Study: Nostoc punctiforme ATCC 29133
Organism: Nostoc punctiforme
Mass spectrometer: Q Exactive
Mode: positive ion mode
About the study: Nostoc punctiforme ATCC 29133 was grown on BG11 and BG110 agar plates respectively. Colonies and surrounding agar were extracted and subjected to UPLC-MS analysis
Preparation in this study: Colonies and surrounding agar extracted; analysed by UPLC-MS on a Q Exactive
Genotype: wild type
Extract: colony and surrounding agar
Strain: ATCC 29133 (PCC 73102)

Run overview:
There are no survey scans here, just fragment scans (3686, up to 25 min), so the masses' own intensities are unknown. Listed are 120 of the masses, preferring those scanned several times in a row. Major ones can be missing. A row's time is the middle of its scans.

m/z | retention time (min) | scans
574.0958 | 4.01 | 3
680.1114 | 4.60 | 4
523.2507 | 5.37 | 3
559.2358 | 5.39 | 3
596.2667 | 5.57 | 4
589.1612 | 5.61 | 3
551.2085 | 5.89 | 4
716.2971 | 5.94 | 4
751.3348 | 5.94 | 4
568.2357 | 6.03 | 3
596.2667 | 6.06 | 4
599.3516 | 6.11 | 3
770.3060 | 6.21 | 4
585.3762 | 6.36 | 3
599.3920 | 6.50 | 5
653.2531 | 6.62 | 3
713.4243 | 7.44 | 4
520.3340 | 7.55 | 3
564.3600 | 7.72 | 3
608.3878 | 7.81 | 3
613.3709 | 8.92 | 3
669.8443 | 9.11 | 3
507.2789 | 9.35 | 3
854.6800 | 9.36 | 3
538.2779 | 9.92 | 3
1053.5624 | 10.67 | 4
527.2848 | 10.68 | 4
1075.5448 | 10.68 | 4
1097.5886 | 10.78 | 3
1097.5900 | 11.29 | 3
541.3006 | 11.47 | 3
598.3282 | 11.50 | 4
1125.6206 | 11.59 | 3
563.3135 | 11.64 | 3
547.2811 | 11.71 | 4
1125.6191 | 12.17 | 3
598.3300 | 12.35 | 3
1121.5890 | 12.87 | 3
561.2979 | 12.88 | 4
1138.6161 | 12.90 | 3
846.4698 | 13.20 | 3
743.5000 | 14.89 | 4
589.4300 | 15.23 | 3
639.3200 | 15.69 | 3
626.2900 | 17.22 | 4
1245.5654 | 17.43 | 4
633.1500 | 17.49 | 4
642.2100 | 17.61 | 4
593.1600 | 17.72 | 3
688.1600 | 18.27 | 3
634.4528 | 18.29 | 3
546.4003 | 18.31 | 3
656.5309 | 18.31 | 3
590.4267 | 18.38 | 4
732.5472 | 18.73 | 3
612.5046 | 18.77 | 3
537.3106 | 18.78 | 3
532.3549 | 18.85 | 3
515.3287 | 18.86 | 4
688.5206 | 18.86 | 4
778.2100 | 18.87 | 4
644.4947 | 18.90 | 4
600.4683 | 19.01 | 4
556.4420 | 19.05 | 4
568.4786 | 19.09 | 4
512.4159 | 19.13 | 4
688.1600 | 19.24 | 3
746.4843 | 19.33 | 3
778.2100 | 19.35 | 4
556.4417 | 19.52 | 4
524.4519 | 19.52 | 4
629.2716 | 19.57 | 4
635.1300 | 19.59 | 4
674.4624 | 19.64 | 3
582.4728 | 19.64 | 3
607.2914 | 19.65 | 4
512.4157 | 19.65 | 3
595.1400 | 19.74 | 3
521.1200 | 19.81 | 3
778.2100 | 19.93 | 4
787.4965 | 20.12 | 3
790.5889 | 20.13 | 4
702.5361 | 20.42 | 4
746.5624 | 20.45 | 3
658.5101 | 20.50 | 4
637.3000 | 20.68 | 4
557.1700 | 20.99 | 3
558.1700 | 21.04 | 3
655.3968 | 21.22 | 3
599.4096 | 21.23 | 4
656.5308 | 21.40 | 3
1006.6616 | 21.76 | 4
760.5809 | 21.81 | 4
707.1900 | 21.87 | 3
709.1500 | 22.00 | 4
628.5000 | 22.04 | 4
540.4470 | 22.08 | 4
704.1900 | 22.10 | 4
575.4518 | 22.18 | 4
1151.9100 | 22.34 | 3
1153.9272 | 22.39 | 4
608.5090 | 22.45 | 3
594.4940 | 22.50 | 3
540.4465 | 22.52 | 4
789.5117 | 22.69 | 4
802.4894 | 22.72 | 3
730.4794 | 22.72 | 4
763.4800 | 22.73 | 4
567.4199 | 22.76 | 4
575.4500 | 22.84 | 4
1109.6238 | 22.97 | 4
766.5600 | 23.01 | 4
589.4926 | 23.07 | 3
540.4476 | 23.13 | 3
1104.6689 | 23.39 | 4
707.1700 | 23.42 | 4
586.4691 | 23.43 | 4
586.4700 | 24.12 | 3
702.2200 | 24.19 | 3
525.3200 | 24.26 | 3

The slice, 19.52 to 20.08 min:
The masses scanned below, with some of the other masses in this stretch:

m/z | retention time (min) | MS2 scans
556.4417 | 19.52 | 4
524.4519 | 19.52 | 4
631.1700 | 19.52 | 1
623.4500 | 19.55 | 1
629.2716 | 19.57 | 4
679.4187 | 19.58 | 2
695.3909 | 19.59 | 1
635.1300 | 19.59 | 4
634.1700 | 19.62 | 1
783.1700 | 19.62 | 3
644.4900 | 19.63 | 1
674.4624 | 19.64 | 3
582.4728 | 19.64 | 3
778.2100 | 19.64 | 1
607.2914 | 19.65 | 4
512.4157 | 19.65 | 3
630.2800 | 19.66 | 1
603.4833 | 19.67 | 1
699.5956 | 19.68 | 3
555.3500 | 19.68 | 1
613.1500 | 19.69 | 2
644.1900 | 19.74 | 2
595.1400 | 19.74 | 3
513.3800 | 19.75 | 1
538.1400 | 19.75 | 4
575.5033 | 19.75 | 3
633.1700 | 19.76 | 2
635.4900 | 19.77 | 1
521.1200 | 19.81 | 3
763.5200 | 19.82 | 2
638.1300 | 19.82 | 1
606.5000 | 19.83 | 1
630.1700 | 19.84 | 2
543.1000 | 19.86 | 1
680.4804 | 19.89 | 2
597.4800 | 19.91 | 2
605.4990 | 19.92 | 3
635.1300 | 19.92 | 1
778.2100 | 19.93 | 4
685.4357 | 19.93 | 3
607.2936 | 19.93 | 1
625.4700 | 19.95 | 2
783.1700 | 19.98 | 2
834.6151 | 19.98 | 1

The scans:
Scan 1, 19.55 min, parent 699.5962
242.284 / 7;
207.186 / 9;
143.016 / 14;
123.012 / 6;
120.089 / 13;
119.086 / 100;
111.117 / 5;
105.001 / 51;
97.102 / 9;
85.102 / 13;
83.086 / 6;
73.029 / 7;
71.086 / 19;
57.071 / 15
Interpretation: Ion formula probably C42H83O5S+. Confidence 0.52.
Assigned peaks:
  143.016: C6H7O2S+
  123.012: C3H7O3S+
  119.086: C9H11+
  111.117: C8H15+
  105.001: C3H5O2S+
  97.102: C7H13+
  85.102: C6H13+
  83.086: C6H11+
  73.029: C3H5O2+
  71.086: C5H11+
  57.071: C4H9+
Structure candidates for C42H82O5S [M+H]+, most likely first:
  15% octadecyl 3-(3-octadecoxy-3-oxopropyl)sulfinylpropanoate, CCCCCCCCCCCCCCCCCCOC(=O)CCS(=O)CCC(=O)OCCCCCCCCCCCCCCCCCC
  5% CCCCCCCCCCCCCCCCCCOC(=O)CCSCCC(=O)OCCCCCCCCCCCCCCCCCCO (in silico)
  80% not listed

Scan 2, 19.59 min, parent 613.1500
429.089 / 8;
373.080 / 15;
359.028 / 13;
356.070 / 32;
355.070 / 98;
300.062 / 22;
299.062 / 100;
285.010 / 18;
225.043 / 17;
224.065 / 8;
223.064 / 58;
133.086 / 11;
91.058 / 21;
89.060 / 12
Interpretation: Likely siloxane background ion. Confidence 0.95.

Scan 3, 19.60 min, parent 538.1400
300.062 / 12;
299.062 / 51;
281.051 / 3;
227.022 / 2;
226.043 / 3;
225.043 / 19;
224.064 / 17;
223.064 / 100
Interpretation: Likely siloxane background ion. Confidence 0.95.

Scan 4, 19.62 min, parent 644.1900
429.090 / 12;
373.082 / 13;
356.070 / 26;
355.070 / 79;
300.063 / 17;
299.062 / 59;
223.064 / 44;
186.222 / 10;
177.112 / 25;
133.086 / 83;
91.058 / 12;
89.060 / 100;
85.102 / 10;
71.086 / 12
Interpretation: Likely siloxane background ion. Confidence 0.95.

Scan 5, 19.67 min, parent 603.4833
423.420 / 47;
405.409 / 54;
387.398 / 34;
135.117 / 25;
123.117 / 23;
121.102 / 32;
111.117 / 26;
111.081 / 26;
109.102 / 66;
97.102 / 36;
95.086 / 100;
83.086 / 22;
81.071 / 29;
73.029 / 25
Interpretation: Ion C34H67O8+, likely [M+H]+ of C34H66O8; structure open. Confidence 0.90.
Assigned peaks:
  423.420: C28H55O2+
  405.409: C28H53O+
  135.117: C10H15+
  123.117: C9H15+
  121.102: C9H13+
  111.117: C8H15+
  111.081: C7H11O+
  109.102: C8H13+
  97.102: C7H13+
  95.086: C7H11+
  83.086: C6H11+
  81.071: C6H9+
  73.029: C3H5O2+

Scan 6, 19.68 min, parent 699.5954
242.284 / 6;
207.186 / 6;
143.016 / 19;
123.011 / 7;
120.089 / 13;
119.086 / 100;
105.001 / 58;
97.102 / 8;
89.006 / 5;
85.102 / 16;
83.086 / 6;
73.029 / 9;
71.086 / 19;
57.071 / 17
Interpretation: Ion formula probably C42H83O5S+. Confidence 0.52.
Assigned peaks:
  143.016: C6H7O2S+
  123.011: C3H7O3S+
  119.086: C9H11+
  105.001: C3H5O2S+
  97.102: C7H13+
  89.006: C3H5OS+
  85.102: C6H13+
  83.086: C6H11+
  73.029: C3H5O2+
  71.086: C5H11+
  57.071: C4H9+
Structure candidates for C42H82O5S [M+H]+, most likely first:
  15% octadecyl 3-(3-octadecoxy-3-oxopropyl)sulfinylpropanoate, CCCCCCCCCCCCCCCCCCOC(=O)CCS(=O)CCC(=O)OCCCCCCCCCCCCCCCCCC
  5% CCCCCCCCCCCCCCCCCCOC(=O)CCSCCC(=O)OCCCCCCCCCCCCCCCCCCO (in silico)
  80% not listed

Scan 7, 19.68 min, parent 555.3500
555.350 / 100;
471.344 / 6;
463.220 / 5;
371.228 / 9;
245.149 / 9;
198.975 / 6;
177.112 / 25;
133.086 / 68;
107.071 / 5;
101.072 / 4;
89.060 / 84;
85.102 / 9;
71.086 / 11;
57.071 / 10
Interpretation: Low-mass fragments fit 107.071 C4H11O3+, 89.060 C4H9O2+, 85.102 C6H13+, 71.086 C5H11+, 57.071 C4H9+. Possible markers: 89.060 (polyethylene glycol unit). Candidate ion formulas, none certain: C25H51N2O11+ 0.18. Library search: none.

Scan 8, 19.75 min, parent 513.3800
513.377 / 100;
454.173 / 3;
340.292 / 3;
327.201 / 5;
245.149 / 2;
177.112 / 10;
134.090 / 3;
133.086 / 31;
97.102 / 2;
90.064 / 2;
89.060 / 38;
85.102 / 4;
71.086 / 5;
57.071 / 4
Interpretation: Candidate ion formulas, none certain: C29H53O7+ 0.58. If right, neutral C29H52O7, [M+H]+. Assuming C29H53O7+: fragments: 97.102 C7H13+, 85.102 C6H13+, 71.086 C5H11+, 57.071 C4H9+. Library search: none.

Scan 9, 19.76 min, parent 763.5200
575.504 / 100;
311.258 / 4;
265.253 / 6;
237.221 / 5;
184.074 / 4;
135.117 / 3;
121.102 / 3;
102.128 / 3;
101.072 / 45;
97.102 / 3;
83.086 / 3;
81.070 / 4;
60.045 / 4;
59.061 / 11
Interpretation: Low-mass fragments fit 101.072 C4H9N2O+, 59.061 C2H7N2+. No formula scored well. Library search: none.

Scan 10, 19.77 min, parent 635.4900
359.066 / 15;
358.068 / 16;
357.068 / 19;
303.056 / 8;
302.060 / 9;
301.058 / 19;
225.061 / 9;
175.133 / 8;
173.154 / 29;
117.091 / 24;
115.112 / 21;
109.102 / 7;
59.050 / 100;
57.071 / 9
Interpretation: Low-mass fragments fit 109.102 C8H13+, 59.050 C3H7O+, 57.071 C4H9+. No formula scored well. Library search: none.

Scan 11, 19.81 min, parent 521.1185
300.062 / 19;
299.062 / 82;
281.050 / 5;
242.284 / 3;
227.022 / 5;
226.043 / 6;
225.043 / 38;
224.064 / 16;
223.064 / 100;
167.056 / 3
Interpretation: Likely siloxane background ion. Confidence 0.95.

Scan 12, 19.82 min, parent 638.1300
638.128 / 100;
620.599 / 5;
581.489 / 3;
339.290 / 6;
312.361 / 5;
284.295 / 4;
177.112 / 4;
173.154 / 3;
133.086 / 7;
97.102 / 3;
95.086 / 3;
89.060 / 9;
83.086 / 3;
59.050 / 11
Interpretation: Low-mass fragments fit 97.102 C7H13+, 95.086 C7H11+, 89.060 C4H9O2+, 83.086 C6H11+, 59.050 C3H7O+. Possible markers: 89.060 (polyethylene glycol unit). No formula scored well. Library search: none.

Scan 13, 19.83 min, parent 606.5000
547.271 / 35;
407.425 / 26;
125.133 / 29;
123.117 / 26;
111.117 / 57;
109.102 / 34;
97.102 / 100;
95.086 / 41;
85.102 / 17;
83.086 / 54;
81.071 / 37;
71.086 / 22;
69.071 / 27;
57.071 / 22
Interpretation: Ion formula probably C34H69O8+. What was isolated is the M+1 isotope of that ion. Confidence 0.65.

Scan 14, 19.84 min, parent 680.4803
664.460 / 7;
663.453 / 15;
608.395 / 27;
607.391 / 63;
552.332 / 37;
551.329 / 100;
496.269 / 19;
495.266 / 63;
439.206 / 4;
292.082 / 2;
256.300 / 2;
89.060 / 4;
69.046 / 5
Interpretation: Likely Tris(2,4-di-tert-butylphenyl)phosphate, CC(C)(C)c1ccc(OP(=O)(Oc2ccc(C(C)(C)C)cc2C(C)(C)C)Oc2ccc(C(C)(C)C)cc2C(C)(C)C)c(C(C)(C)C)c1 (C42H63O4P, [M+NH4]+). Confidence 0.79. Likely class: Organic phosphoric acids and derivatives.
Assigned peaks:
  607.391: C38H56O4P+ (C4H11N lost)
  551.329: C34H48O4P+
  495.266: C30H40O4P+
Structure candidates for C42H63O4P [M+NH4]+, most likely first:
  79% Tris(2,4-di-tert-butylphenyl)phosphate, CC(C)(C)c1ccc(OP(=O)(Oc2ccc(C(C)(C)C)cc2C(C)(C)C)Oc2ccc(C(C)(C)C)cc2C(C)(C)C)c(C(C)(C)C)c1
  21% not listed

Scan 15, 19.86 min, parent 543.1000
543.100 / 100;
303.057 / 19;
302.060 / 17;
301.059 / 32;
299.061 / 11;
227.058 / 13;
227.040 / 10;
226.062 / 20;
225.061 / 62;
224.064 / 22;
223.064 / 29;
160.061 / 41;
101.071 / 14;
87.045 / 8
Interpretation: Low-mass fragments fit 101.071 C4H9N2O+, 87.045 C4H7O2+. No formula scored well. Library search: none.

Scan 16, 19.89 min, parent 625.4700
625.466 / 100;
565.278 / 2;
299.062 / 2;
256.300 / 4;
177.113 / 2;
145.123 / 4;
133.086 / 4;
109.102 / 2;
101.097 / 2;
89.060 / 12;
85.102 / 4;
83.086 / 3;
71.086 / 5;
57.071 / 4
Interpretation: Low-mass fragments fit 109.102 C8H13+, 101.097 C6H13O+, 89.060 C4H9O2+, 85.102 C6H13+, 83.086 C6H11+, 71.086 C5H11+, 57.071 C4H9+. Possible markers: 89.060 (polyethylene glycol unit). No formula scored well. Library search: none.

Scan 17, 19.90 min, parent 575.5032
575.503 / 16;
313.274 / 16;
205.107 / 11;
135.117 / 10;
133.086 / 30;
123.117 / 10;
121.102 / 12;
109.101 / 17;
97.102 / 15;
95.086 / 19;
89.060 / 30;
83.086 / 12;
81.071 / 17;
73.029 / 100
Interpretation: Ion formula probably C37H67O4+.
Assigned peaks:
  575.503: precursor
  313.274: C19H37O3+
  135.117: C10H15+
  123.117: C9H15+
  121.102: C9H13+
  109.101: C8H13+
  97.102: C7H13+
  95.086: C7H11+
  83.086: C6H11+
  81.071: C6H9+
  73.029: C3H5O2+

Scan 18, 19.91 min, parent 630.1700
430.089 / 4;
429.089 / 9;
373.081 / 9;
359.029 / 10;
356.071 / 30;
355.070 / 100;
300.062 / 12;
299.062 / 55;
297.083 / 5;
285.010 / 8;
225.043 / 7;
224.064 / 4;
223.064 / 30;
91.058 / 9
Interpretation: Likely siloxane background ion. Confidence 0.95.

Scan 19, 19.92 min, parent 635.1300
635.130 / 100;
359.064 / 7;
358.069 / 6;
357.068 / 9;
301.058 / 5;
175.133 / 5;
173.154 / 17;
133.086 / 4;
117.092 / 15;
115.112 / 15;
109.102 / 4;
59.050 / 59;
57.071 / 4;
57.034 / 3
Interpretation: Candidate ion formulas, none certain: C21H31O22+ 0.80. If right, neutral C21H30O22, [M+H]+. Assuming C21H31O22+: fragment formulas: 359.064 C14H15O11+, 357.068 C11H17O13+, 301.058 C12H13O9+, 175.133 C9H19O3+, 173.154 C10H21O2+, 133.086 C6H13O3+, 117.092 C6H13O2+, 115.112 C7H15O+, 109.102 C8H13+, 59.050 C3H7O+, 57.071 C4H9+, 57.034 C3H5O+. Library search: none.

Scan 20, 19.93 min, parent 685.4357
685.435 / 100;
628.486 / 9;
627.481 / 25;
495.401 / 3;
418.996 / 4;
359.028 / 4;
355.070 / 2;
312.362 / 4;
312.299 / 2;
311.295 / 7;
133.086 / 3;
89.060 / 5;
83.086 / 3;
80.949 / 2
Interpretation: Ion formula C42H63NaO4P+; adduct and structure open. This ion alone may not settle the call.

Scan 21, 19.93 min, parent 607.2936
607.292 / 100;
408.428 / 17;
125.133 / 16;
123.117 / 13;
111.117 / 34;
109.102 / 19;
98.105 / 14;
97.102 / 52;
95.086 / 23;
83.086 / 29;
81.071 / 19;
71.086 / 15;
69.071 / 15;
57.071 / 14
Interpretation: Low-mass fragments fit 125.133 C9H17+, 123.117 C9H15+, 111.117 C8H15+, 109.102 C8H13+, 97.102 C7H13+, 95.086 C7H11+, 83.086 C6H11+, 81.071 C6H9+, 71.086 C5H11+, 69.071 C5H9+, 57.071 C4H9+. Candidate ion formulas, none certain: C35H43O9+ 0.08. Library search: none.

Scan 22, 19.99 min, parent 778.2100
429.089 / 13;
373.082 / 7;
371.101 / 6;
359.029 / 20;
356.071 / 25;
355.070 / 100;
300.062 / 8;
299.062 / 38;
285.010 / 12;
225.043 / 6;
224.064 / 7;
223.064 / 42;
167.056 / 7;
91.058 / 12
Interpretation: Likely siloxane background ion. Confidence 0.95.

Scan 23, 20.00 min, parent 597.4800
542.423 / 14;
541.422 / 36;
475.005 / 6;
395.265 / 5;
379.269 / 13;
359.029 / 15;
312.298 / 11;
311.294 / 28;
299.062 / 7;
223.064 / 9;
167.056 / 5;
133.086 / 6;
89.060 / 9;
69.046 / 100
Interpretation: Low-mass fragments fit 89.060 C4H9O2+, 69.046 C3H5N2+. No formula scored well. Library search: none.

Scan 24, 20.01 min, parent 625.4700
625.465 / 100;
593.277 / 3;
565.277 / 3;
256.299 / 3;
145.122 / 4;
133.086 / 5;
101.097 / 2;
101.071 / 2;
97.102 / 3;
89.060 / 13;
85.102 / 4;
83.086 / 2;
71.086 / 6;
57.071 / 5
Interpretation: Low-mass fragments fit 101.097 C6H13O+, 101.071 C4H9N2O+, 97.102 C7H13+, 89.060 C4H9O2+, 85.102 C6H13+, 83.086 C6H11+, 71.086 C5H11+, 57.071 C4H9+. Possible markers: 89.060 (polyethylene glycol unit). No formula scored well. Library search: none.

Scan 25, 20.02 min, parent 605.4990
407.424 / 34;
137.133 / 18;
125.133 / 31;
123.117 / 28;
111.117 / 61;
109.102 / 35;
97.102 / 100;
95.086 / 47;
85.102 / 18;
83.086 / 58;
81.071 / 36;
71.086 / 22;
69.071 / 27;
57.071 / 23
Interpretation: [M+H]+ of C34H68O8; a weak lead is CC(O)CCCCCCCCCCCCCCCCCCCCCCCC(O)CCOC1OC(CO)C(O)C(O)C1O or something close to it. Confidence 0.62. Likely class: Fatty Acyls.
Assigned peaks:
  137.133: C10H17+
  125.133: C9H17+
  123.117: C9H15+
  111.117: C8H15+
  109.102: C8H13+
  97.102: C7H13+
  95.086: C7H11+
  85.102: C6H13+
  83.086: C6H11+
  81.071: C6H9+
  71.086: C5H11+
  69.071: C5H9+
  57.071: C4H9+

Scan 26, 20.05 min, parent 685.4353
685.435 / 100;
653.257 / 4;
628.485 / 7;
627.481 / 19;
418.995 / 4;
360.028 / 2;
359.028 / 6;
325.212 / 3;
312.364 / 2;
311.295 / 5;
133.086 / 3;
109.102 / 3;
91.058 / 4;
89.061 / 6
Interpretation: Ion formula C42H63NaO4P+; adduct and structure open. This ion alone may not settle the call.

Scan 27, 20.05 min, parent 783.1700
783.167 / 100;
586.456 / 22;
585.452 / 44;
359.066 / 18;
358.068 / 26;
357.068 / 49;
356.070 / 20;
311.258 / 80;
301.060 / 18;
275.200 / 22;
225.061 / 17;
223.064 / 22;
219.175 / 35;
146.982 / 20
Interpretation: No formula scored well. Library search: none.

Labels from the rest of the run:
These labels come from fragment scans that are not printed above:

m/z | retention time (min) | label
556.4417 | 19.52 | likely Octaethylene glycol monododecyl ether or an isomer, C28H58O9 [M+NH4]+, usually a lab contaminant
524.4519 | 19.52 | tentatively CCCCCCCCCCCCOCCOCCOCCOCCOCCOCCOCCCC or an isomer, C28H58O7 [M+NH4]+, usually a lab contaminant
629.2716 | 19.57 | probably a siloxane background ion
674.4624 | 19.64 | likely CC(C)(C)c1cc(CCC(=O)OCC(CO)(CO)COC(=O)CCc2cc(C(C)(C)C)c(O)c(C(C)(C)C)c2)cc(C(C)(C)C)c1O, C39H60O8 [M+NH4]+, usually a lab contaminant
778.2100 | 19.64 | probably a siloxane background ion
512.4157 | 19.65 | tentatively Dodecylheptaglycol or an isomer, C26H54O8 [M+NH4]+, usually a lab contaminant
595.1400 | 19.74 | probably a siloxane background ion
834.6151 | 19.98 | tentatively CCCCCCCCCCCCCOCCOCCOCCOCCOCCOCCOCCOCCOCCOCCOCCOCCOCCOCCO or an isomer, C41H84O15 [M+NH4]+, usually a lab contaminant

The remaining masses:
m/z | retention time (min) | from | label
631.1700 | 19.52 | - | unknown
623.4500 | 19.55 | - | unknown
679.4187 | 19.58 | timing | probably [M+Na]+ of the molecule that gives 674.4624 (C39H60O8), usually a lab contaminant
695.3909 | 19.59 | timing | probably [M+K]+ of the molecule that gives 674.4624 (C39H60O8), usually a lab contaminant
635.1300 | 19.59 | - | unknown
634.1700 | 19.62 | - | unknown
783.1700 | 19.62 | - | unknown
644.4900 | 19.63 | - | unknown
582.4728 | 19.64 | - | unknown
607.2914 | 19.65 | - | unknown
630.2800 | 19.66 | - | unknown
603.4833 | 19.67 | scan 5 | probably C34H66O8 [M+H]+
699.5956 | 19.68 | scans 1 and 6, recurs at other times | tentatively C42H83O5S+ (perhaps background, or a peak's tail)
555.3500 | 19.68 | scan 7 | unknown
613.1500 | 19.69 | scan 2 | probably a siloxane background ion
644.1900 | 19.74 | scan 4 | probably a siloxane background ion
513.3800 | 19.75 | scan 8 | unknown
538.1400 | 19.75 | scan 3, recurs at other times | probably a siloxane background ion (perhaps background, or a peak's tail)
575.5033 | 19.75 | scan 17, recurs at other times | tentatively C37H67O4+ (perhaps background, or a peak's tail)
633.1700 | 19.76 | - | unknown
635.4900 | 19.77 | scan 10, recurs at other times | unknown (perhaps background, or a peak's tail)
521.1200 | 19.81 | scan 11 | probably a siloxane background ion
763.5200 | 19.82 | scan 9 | unknown
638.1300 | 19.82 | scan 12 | unknown
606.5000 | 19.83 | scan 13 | perhaps an isotope peak of C34H69O8+
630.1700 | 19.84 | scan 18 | probably a siloxane background ion
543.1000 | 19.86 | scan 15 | unknown
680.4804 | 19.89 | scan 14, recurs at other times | likely Tris(2,4-di-tert-butylphenyl)phosphate, C42H63O4P [M+NH4]+, usually a lab contaminant (perhaps background, or a peak's tail)
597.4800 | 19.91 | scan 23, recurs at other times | unknown (perhaps background, or a peak's tail)
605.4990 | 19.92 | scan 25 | tentatively CC(O)CCCCCCCCCCCCCCCCCCCCCCCC(O)CCOC1OC(CO)C(O)C(O)C1O or an isomer, C34H68O8 [M+H]+
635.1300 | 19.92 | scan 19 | unknown
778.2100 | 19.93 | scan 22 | probably a siloxane background ion
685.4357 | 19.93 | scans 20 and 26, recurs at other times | probably C42H63NaO4P+ (perhaps background, or a peak's tail)
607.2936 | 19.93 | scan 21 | unknown
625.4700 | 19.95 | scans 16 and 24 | unknown
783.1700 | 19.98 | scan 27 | unknown

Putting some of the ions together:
- At 19.64 min, 3 masses probably come from one molecule, likely CC(C)(C)c1cc(CCC(=O)OCC(CO)(CO)COC(=O)CCc2cc(C(C)(C)C)c(O)c(C(C)(C)C)c2)cc(C(C)(C)C)c1O (C39H60O8), usually a lab contaminant: 674.4624 [M+NH4]+, 679.4187 [M+Na]+ and 695.3909 [M+K]+.